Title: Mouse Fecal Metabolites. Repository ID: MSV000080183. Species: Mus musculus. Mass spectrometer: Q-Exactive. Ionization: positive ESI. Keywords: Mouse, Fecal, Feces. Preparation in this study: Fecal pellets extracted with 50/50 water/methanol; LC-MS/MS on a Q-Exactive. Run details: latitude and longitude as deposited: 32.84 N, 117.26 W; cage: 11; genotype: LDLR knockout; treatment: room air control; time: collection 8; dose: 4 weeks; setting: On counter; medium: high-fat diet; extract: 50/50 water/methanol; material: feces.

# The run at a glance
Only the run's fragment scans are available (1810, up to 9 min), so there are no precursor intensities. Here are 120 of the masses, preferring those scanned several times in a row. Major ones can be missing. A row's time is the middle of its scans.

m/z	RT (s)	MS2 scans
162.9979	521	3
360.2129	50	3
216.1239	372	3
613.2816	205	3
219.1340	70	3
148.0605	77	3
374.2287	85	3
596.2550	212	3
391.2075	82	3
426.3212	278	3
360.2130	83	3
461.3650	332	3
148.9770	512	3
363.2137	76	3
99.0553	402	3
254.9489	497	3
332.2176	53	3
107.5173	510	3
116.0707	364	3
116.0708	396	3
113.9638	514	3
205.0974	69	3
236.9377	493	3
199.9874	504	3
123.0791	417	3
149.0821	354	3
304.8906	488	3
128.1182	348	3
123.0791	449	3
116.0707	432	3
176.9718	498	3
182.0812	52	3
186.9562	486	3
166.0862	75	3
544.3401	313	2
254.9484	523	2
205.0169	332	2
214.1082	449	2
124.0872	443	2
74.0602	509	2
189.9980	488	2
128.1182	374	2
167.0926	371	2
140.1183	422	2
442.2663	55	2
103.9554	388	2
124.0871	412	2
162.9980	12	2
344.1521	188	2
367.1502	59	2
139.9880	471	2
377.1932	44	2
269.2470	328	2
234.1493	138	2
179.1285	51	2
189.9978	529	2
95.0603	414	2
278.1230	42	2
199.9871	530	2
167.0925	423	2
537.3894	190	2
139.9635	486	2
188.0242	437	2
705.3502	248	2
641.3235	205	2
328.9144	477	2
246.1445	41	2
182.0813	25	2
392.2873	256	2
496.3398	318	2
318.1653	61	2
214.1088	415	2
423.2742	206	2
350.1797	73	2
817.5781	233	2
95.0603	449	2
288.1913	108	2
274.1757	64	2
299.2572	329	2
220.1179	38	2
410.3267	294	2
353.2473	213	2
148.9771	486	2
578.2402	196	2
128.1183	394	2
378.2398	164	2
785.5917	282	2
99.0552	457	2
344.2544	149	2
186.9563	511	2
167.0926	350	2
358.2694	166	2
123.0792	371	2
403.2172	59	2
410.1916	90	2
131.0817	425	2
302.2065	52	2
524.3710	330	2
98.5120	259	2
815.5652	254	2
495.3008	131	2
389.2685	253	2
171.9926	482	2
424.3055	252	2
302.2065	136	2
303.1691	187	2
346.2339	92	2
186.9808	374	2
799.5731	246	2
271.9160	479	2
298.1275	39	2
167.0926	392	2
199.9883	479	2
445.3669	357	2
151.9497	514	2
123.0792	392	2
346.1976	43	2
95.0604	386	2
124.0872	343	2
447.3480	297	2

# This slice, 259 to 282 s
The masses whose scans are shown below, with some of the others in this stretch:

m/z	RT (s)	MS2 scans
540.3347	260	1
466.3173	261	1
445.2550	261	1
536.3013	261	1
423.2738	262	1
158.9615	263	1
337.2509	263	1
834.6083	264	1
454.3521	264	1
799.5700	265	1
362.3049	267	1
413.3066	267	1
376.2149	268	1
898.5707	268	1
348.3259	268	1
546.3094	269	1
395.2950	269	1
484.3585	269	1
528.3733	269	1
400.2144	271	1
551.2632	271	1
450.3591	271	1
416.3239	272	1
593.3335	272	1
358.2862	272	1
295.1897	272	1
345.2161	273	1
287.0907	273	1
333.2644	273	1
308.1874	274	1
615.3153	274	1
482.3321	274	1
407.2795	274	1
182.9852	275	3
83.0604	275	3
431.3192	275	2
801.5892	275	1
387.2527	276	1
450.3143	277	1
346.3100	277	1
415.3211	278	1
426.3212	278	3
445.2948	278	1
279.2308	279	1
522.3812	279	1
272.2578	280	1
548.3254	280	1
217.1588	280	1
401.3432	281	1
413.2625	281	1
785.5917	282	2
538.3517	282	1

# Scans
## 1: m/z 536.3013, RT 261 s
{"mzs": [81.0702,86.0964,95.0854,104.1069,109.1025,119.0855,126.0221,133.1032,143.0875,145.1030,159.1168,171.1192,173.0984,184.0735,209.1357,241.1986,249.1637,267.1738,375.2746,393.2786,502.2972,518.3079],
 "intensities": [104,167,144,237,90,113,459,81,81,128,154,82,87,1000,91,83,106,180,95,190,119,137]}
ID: Low-mass fragments fit 159.1168 C12H15+, 119.0855 C9H11+, 104.1069 C5H14NO+, 95.0854 C7H11+, 86.0964 C5H12N+, 81.0702 C6H9+. Ranked ion formulas (unconfirmed): C29H46NO6S+ 0.19. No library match.

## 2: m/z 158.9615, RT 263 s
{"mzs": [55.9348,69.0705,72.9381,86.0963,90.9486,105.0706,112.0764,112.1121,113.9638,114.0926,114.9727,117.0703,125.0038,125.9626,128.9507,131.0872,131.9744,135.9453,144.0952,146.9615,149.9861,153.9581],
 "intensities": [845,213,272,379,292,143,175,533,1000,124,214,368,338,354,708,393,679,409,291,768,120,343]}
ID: Reads as salt cluster ion.

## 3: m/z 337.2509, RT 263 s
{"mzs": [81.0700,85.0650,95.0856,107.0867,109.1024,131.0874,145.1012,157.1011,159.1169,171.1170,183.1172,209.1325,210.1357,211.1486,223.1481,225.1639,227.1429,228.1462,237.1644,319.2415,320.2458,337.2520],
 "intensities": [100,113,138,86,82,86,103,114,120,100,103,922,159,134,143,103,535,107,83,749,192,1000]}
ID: Tentative composition C24H33O+.
Annotated peaks: 81.0700 = C6H9+; 85.0650 = C5H9O+; 95.0856 = C7H11+; 107.0867 = C8H11+; 145.1012 = C11H13+; 157.1011 = C12H13+; 159.1169 = C12H15+; 171.1170 = C13H15+; 183.1172 = C14H15+; 209.1325 = C16H17+; 211.1486 = C16H19+; 223.1481 = C17H19+; 225.1639 = C17H21+; 227.1429 = C16H19O+; 237.1644 = C18H21+; 319.2415 = C24H31+ (H2O lost); 337.2520 = C24H33O+ precursor

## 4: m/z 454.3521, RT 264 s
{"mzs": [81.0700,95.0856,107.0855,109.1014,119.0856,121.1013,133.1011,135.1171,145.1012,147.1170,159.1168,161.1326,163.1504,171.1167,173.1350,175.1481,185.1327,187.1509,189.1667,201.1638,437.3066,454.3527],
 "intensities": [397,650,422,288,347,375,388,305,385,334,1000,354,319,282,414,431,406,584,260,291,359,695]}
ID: Tentative composition C26H48NO5+.
Annotated peaks: 81.0700 = C6H9+; 95.0856 = C7H11+; 107.0855 = C8H11+; 109.1014 = C8H13+; 119.0856 = C9H11+; 121.1013 = C9H13+; 133.1011 = C10H13+; 135.1171 = C10H15+; 145.1012 = C11H13+; 147.1170 = C11H15+; 159.1168 = C12H15+; 161.1326 = C12H17+; 171.1167 = C13H15+; 175.1481 = C13H19+; 185.1327 = C14H17+; 201.1638 = C15H21+; 454.3527 = C26H48NO5+ precursor

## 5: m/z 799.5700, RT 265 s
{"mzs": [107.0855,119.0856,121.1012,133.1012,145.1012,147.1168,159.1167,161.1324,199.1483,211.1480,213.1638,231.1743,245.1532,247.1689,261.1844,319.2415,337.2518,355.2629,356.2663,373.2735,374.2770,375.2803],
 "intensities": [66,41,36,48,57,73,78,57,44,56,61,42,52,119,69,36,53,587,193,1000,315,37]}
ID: Tentative composition C48H79O9+. This ion alone may not settle the call.
Annotated peaks: 107.0855 = C8H11+; 119.0856 = C9H11+; 133.1012 = C10H13+; 145.1012 = C11H13+; 147.1168 = C11H15+; 159.1167 = C12H15+; 161.1324 = C12H17+; 199.1483 = C15H19+; 211.1480 = C16H19+; 213.1638 = C16H21+; 231.1743 = C16H23O+; 245.1532 = C16H21O2+; 247.1689 = C16H23O2+; 261.1844 = C17H25O2+; 337.2518 = C24H33O+; 355.2629 = C24H35O2+; 373.2735 = C24H37O3+

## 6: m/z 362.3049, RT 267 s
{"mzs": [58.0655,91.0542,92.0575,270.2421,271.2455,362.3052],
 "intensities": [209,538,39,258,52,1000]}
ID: [M]+ of C23H40NO2; probably C[N+](C)(CCCCCCCCCCCCCC(=O)O)Cc1ccccc1 or a near isomer.
Annotated peaks: 58.0655 = C3H8N+; 91.0542 = C7H7+; 270.2421 = C16H32NO2+ (C7H8 lost); 362.3052 = C23H40NO2+ precursor

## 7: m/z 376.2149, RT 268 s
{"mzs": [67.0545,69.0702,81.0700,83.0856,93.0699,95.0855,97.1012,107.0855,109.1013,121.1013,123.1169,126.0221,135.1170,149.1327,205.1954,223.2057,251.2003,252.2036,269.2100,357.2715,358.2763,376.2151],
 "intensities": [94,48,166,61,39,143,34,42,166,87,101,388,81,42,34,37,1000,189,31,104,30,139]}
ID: A weak lead: FA 16:2;O amide of taurine, C18H33NO5S, [M+H]+.
Annotated peaks: 67.0545 = C5H7+; 69.0702 = C5H9+; 81.0700 = C6H9+; 83.0856 = C6H11+; 95.0855 = C7H11+; 107.0855 = C8H11+; 109.1013 = C8H13+; 121.1013 = C9H13+; 123.1169 = C9H15+; 126.0221 = C2H8NO3S+; 135.1170 = C10H15+; 149.1327 = C11H17+; 251.2003 = C16H27O2+; 376.2151 = C18H34NO5S+ precursor

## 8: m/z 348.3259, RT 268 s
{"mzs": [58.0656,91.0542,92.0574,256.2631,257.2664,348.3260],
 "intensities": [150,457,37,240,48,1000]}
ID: C23H42NO+; most likely C23H42NO as [M]+. No structure assigned.
Structure candidates for C23H42NO [M]+, most likely first: 16% CCCCCCCCCCCCC(O)C[N+](C)(C)Cc1ccccc1 (in silico); 84% none of these
Annotated peaks: 58.0656 = C3H8N+; 91.0542 = C7H7+; 256.2631 = C16H34NO+ (C7H8 lost); 348.3260 = C23H42NO+ precursor

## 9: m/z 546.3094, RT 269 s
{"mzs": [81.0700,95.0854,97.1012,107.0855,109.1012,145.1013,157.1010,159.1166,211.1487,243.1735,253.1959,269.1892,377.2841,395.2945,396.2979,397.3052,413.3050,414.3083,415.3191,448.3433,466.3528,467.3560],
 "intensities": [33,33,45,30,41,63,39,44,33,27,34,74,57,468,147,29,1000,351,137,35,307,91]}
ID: Tentative composition C27H48NO8S+. This scan alone may not settle the call.

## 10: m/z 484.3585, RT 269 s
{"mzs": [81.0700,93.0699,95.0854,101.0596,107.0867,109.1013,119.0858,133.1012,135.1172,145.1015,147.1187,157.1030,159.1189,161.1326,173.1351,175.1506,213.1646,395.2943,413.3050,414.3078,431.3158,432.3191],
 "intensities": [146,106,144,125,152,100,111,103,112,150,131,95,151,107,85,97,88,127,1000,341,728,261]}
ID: C27H50NO6+; most likely C27H46O6 as [M+NH4]+. No structure assigned.
Structure candidates for C27H46O6 [M+NH4]+, most likely first: 13% CC(CCC(O)C(C)C(=O)O)C1CCC2C3C(O)CC4CC(O)CCC4(C)C3CC(O)C12C; 11% CC(CCCC(C)(O)C(=O)O)C1CCC2C3C(O)CC4CC(O)CCC4(C)C3CC(O)C12C; 3% CC(CCC(O)C(C)C(=O)O)C1C(O)CC2C3C(O)CC4CC(O)CCC4(C)C3CCC21C; 73% none of these
Annotated peaks: 81.0700 = C6H9+; 93.0699 = C7H9+; 95.0854 = C7H11+; 101.0596 = C5H9O2+; 109.1013 = C8H13+; 119.0858 = C9H11+; 133.1012 = C10H13+; 135.1172 = C10H15+; 145.1015 = C11H13+; 161.1326 = C12H17+; 213.1646 = C16H21+; 395.2943 = C27H39O2+; 413.3050 = C27H41O3+; 431.3158 = C27H43O4+ (2 H2O + NH3 lost)

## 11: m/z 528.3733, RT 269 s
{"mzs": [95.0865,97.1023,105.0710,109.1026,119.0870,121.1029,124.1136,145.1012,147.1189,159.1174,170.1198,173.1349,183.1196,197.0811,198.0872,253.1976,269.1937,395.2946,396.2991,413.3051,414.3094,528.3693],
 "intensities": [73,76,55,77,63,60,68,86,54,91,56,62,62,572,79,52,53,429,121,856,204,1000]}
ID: Low-mass fragments fit 159.1174 C12H15+, 145.1012 C11H13+, 105.0710 C8H9+, 97.1023 C7H13+, 95.0865 C7H11+. No formula scored well. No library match.

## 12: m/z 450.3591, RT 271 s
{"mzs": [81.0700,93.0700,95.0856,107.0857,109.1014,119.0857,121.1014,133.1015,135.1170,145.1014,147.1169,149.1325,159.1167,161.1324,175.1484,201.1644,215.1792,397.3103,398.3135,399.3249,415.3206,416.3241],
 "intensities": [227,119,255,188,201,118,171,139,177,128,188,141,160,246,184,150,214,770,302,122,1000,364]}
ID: C27H48NO4+; most likely C27H44O4 as [M+NH4]+. No structure assigned.
Structure candidates for C27H44O4 [M+NH4]+, most likely first: 17% 3beta,7alpha-Dihydroxy-5-cholestenoate, CC(CCCC(C)C1CCC2C3C(O)C=C4CC(O)CCC4(C)C3CCC12C)C(=O)O; 3% CC(CCCC(C)C1CCC2C3=CCC4CC(O)CCC4(C)C3CC(O)C21C)C(=O)O (in silico); 80% none of these
Annotated peaks: 81.0700 = C6H9+; 93.0700 = C7H9+; 95.0856 = C7H11+; 107.0857 = C8H11+; 109.1014 = C8H13+; 119.0857 = C9H11+; 121.1014 = C9H13+; 133.1015 = C10H13+; 135.1170 = C10H15+; 145.1014 = C11H13+; 147.1169 = C11H15+; 149.1325 = C11H17+; 159.1167 = C12H15+; 161.1324 = C12H17+; 175.1484 = C13H19+; 201.1644 = C15H21+; 215.1792 = C16H23+; 397.3103 = C27H41O2+ (2 H2O + NH3 lost); 415.3206 = C27H43O3+ (H2O + NH3 lost)

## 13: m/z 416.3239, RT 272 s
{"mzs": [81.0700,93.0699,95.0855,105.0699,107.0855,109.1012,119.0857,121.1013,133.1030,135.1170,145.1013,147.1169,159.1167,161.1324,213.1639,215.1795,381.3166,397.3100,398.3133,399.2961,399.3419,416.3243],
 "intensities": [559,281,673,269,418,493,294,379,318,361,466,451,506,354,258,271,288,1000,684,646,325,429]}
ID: C27H43O3+; most likely C27H42O3 as [M+H]+. No structure assigned. What was isolated is the M+1 isotope of that ion.

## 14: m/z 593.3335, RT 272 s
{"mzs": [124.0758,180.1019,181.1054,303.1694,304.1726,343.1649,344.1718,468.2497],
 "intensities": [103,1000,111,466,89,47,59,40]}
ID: Tentatively Urobilinogen, CCC1=C(C)C(Cc2[nH]c(Cc3[nH]c(CC4NC(=O)C(C)=C4CC)c(C)c3CCC(=O)O)c(CCC(=O)O)c2C)NC1=O (C33H44N4O6, [M+H]+). Likely class: Tetrapyrroles and derivatives.
Structure candidates for C33H44N4O6 [M+H]+, most likely first: 65% Urobilinogen, CCC1=C(C)C(Cc2[nH]c(Cc3[nH]c(CC4NC(=O)C(C)=C4CC)c(C)c3CCC(=O)O)c(CCC(=O)O)c2C)NC1=O; 6% CCC1=C(C)C(Cc2[nH]c(Cc3[nH]c(CC4NC(=O)C(CC)=C4C)c(C)c3CCC(=O)O)c(CCC(=O)O)c2C)NC1=O; 29% none of these
Annotated peaks: 124.0758 = C7H10NO+; 180.1019 = C10H14NO2+; 303.1694 = C17H23N2O3+; 343.1649 = C19H23N2O4+; 468.2497 = C26H34N3O5+

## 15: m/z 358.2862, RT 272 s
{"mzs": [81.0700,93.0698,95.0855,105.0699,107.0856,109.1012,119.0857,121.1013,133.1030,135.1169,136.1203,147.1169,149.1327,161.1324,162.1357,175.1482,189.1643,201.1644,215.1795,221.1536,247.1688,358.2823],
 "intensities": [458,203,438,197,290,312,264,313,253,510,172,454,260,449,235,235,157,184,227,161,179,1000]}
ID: Low-mass fragments fit 161.1324 C12H17+, 149.1327 C11H17+, 147.1169 C11H15+, 135.1169 C10H15+, 121.1013 C9H13+, 119.0857 C9H11+, 109.1012 C8H13+, 107.0856 C8H11+, 105.0699 C8H9+, 95.0855 C7H11+, 93.0698 C7H9+, 81.0700 C6H9+. Ranked ion formulas (unconfirmed): C20H41NO2P+ 0.17; C22H36N3O+ 0.09. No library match.

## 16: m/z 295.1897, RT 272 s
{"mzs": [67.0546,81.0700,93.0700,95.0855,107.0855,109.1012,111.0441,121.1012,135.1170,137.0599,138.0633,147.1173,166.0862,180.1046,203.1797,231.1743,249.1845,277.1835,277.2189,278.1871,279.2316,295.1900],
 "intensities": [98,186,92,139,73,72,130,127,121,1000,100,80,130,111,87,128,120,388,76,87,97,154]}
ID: C17H27O4+; most likely C17H26O4 as [M+H]+. No structure assigned.
Annotated peaks: 67.0546 = C5H7+; 81.0700 = C6H9+; 93.0700 = C7H9+; 95.0855 = C7H11+; 107.0855 = C8H11+; 109.1012 = C8H13+; 111.0441 = C6H7O2+; 121.1012 = C9H13+; 135.1170 = C10H15+; 137.0599 = C8H9O2+; 147.1173 = C11H15+; 203.1797 = C15H23+ (C2H4O4 lost); 231.1743 = C16H23O+ (CH2O2 + H2O lost); 249.1845 = C16H25O2+ (CH2O2 lost); 295.1900 = C17H27O4+ precursor

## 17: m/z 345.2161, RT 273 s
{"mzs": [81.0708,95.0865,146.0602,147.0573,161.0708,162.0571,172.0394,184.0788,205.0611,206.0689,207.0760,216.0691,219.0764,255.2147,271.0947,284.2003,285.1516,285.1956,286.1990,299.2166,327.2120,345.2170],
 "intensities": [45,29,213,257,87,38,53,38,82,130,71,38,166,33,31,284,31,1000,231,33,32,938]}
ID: C20H29N2O3+; most likely C20H28N2O3 as [M+H]+. No structure assigned.
Annotated peaks: 81.0708 = C6H9+; 146.0602 = C9H8NO+; 161.0708 = C9H9N2O+; 172.0394 = C10H6NO2+; 205.0611 = C10H9N2O3+; 206.0689 = C10H10N2O3+•; 207.0760 = C10H11N2O3+; 219.0764 = C11H11N2O3+; 284.2003 = C19H26NO+ (CH3NO2 lost); 285.1956 = C18H25N2O+ (C2H4O2 lost); 345.2170 = C20H29N2O3+ precursor

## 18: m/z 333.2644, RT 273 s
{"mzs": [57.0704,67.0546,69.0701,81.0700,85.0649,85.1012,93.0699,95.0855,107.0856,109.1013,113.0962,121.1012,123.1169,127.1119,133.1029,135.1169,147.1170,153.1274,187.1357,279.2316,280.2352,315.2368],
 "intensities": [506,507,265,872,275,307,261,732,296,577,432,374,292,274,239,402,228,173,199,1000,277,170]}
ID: C18H37O5+; most likely C18H36O5 as [M+H]+. No structure assigned.
Structure candidates for C18H36O5 [M+H]+, most likely first: 9% 9,11,12-trihydroxyoctadecanoic acid, CCCCCCC(O)C(O)CC(O)CCCCCCCC(=O)O; 6% 10,11,12-trihydroxyoctadecanoic acid, CCCCCCC(O)C(O)C(O)CCCCCCCCC(=O)O; 5% 9,10,12-trihydroxyoctadecanoic acid, CCCCCCC(O)CC(O)C(O)CCCCCCCC(=O)O; 80% none of these
Annotated peaks: 57.0704 = C4H9+; 67.0546 = C5H7+; 69.0701 = C5H9+; 81.0700 = C6H9+; 85.0649 = C5H9O+; 85.1012 = C6H13+; 93.0699 = C7H9+; 95.0855 = C7H11+; 107.0856 = C8H11+; 109.1013 = C8H13+; 113.0962 = C7H13O+; 121.1012 = C9H13+; 123.1169 = C9H15+; 127.1119 = C8H15O+; 135.1169 = C10H15+; 147.1170 = C11H15+; 153.1274 = C10H17O+; 279.2316 = C18H31O2+ (3 H2O lost)

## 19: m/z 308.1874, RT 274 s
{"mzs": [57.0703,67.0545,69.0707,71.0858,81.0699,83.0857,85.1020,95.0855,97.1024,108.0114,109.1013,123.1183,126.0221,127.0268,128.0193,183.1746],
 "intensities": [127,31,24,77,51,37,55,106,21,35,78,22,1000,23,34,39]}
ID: C14H30NO4S+; most likely C14H29NO4S as [M+H]+. No structure assigned.
Structure candidates for C14H29NO4S [M+H]+, most likely first: 20% Tau-C12:0, CCCCCCCCCCCC(=O)NCCS(=O)(=O)O; 80% none of these
Annotated peaks: 57.0703 = C4H9+; 71.0858 = C5H11+; 81.0699 = C6H9+; 85.1020 = C6H13+; 95.0855 = C7H11+; 109.1013 = C8H13+; 126.0221 = C2H8NO3S+

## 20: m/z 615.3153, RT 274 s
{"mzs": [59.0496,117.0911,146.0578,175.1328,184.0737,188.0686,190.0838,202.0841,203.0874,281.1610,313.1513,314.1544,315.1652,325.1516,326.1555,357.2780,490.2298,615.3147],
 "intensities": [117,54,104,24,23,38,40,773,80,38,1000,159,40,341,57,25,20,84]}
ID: Comes out with scan 14, and the two masses fit one molecule, C33H44N4O6, as [M+H]+ there and [M+Na]+ here. Likely Urobilinogen, CCC1=C(C)C(Cc2[nH]c(Cc3[nH]c(CC4NC(=O)C(C)=C4CC)c(C)c3CCC(=O)O)c(CCC(=O)O)c2C)NC1=O (C33H44N4O6, [M+Na]+). Likely class: Tetrapyrroles and derivatives.
Structure candidates for C33H44N4O6 [M+Na]+, most likely first: 73% Urobilinogen, CCC1=C(C)C(Cc2[nH]c(Cc3[nH]c(CC4NC(=O)C(C)=C4CC)c(C)c3CCC(=O)O)c(CCC(=O)O)c2C)NC1=O; 8% CCC1=C(C)C(Cc2[nH]c(Cc3[nH]c(CC4NC(=O)C(CC)=C4C)c(C)c3CCC(=O)O)c(CCC(=O)O)c2C)NC1=O; 19% none of these
Annotated peaks: 59.0496 = C3H7O+; 117.0911 = C6H13O2+; 146.0578 = C7H9NNaO+; 202.0841 = C10H13NNaO2+; 615.3147 = C33H44N4NaO6+ precursor

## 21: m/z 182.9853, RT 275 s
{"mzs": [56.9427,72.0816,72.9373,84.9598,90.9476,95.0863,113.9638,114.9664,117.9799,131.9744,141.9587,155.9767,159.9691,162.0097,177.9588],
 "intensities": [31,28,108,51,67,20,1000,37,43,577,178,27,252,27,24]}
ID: Reads as inorganic or metal-containing ion.

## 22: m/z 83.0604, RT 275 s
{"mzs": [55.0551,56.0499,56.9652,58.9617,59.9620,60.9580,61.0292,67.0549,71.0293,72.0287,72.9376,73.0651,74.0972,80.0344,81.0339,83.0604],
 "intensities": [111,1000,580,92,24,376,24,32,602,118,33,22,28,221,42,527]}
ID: Composition C4H7N2+; not identified further. This scan alone may not settle the call. Much of the strong signal is not assigned to this ion.

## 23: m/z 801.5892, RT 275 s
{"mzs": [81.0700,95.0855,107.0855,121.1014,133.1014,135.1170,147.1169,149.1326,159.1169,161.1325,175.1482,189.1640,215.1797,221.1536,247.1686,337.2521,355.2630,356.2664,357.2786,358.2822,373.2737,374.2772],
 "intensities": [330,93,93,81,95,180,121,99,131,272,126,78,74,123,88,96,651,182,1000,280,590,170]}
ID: Low-mass fragments fit 161.1325 C12H17+, 159.1169 C12H15+, 149.1326 C11H17+, 147.1169 C11H15+, 135.1170 C10H15+, 133.1014 C10H13+, 121.1014 C9H13+, 107.0855 C8H11+, 95.0855 C7H11+, 81.0700 C6H9+. No formula scored well. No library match.

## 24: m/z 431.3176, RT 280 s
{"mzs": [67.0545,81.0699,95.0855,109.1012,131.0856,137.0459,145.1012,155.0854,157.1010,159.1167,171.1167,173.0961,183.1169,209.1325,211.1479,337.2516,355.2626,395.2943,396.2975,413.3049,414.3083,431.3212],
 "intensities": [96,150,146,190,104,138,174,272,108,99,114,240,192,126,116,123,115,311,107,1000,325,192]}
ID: Composition C27H43O4+; not identified further. This scan alone may not settle the call.
Annotated peaks: 67.0545 = C5H7+; 81.0699 = C6H9+; 95.0855 = C7H11+; 109.1012 = C8H13+; 131.0856 = C10H11+; 145.1012 = C11H13+; 155.0854 = C12H11+; 157.1010 = C12H13+; 159.1167 = C12H15+; 171.1167 = C13H15+; 173.0961 = C12H13O+; 183.1169 = C14H15+; 209.1325 = C16H17+; 211.1479 = C16H19+; 337.2516 = C24H33O+; 355.2626 = C24H35O2+ (C3H8O2 lost); 395.2943 = C27H39O2+ (2 H2O lost); 413.3049 = C27H41O3+ (H2O lost)

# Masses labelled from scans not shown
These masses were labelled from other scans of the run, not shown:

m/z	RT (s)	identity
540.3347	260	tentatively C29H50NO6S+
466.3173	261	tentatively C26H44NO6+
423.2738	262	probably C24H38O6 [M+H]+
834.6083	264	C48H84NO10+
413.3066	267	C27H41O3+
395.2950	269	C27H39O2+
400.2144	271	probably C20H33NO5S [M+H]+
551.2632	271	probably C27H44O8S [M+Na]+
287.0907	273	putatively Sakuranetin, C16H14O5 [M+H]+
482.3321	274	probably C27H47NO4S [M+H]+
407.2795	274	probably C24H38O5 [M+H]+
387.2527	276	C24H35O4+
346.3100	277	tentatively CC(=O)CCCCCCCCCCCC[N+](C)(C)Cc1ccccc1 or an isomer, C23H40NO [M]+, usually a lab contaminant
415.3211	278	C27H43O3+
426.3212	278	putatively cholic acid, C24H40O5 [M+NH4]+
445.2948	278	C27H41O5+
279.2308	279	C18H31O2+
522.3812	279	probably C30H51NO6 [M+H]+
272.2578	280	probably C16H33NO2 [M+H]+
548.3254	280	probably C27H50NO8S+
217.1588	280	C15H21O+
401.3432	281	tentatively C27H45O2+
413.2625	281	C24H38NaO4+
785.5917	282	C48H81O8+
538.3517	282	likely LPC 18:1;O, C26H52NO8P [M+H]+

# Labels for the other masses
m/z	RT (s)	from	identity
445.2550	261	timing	probably [M+Na]+ of the molecule that gives 423.2738 (C24H38O6)
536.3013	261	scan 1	unassigned
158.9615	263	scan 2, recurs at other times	probably a salt cluster ion (perhaps background, or a peak's tail)
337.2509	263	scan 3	tentatively C24H33O+
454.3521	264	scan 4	tentatively C26H48NO5+
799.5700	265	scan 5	tentatively C48H79O9+
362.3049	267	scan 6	likely C[N+](C)(CCCCCCCCCCCCCC(=O)O)Cc1ccccc1 or an isomer, C23H40NO2 [M]+
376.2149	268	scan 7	tentatively FA 16:2;O amide of taurine, C18H33NO5S [M+H]+
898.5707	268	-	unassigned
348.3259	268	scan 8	probably C23H42NO [M]+
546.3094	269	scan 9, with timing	probably [M+NH4]+ of the molecule that gives 551.2632 (C27H44O8S)
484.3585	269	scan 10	probably C27H46O6 [M+NH4]+
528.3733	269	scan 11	unassigned
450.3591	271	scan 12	probably C27H44O4 [M+NH4]+
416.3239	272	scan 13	perhaps an isotope peak of C27H43O3+
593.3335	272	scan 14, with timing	probably [M+H]+ of the molecule that gives 615.3153 (likely Urobilinogen)
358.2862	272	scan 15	unassigned
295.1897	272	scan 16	probably C17H26O4 [M+H]+
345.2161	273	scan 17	probably C20H28N2O3 [M+H]+
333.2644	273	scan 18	probably C18H36O5 [M+H]+
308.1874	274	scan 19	probably C14H29NO4S [M+H]+
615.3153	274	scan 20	likely Urobilinogen, C33H44N4O6 [M+Na]+
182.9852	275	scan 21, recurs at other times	probably an inorganic or metal-containing ion (perhaps background, or a peak's tail)
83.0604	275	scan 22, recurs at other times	probably C4H7N2+ (the spectrum may be mixed) (perhaps background, or a peak's tail)
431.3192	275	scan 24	probably C27H43O4+
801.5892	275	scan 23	unassigned
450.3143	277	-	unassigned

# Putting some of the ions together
- At 262 s, 2 masses probably come from one molecule, C24H38O6: 423.2738 [M+H]+ and 445.2550 [M+Na]+.
- At 271 s, 2 masses probably come from one molecule, C27H44O8S: 551.2632 [M+Na]+ and 546.3094 [M+NH4]+.
- At 274 s, 2 masses probably come from one molecule, likely Urobilinogen (C33H44N4O6): 615.3153 [M+Na]+ and 593.3335 [M+H]+.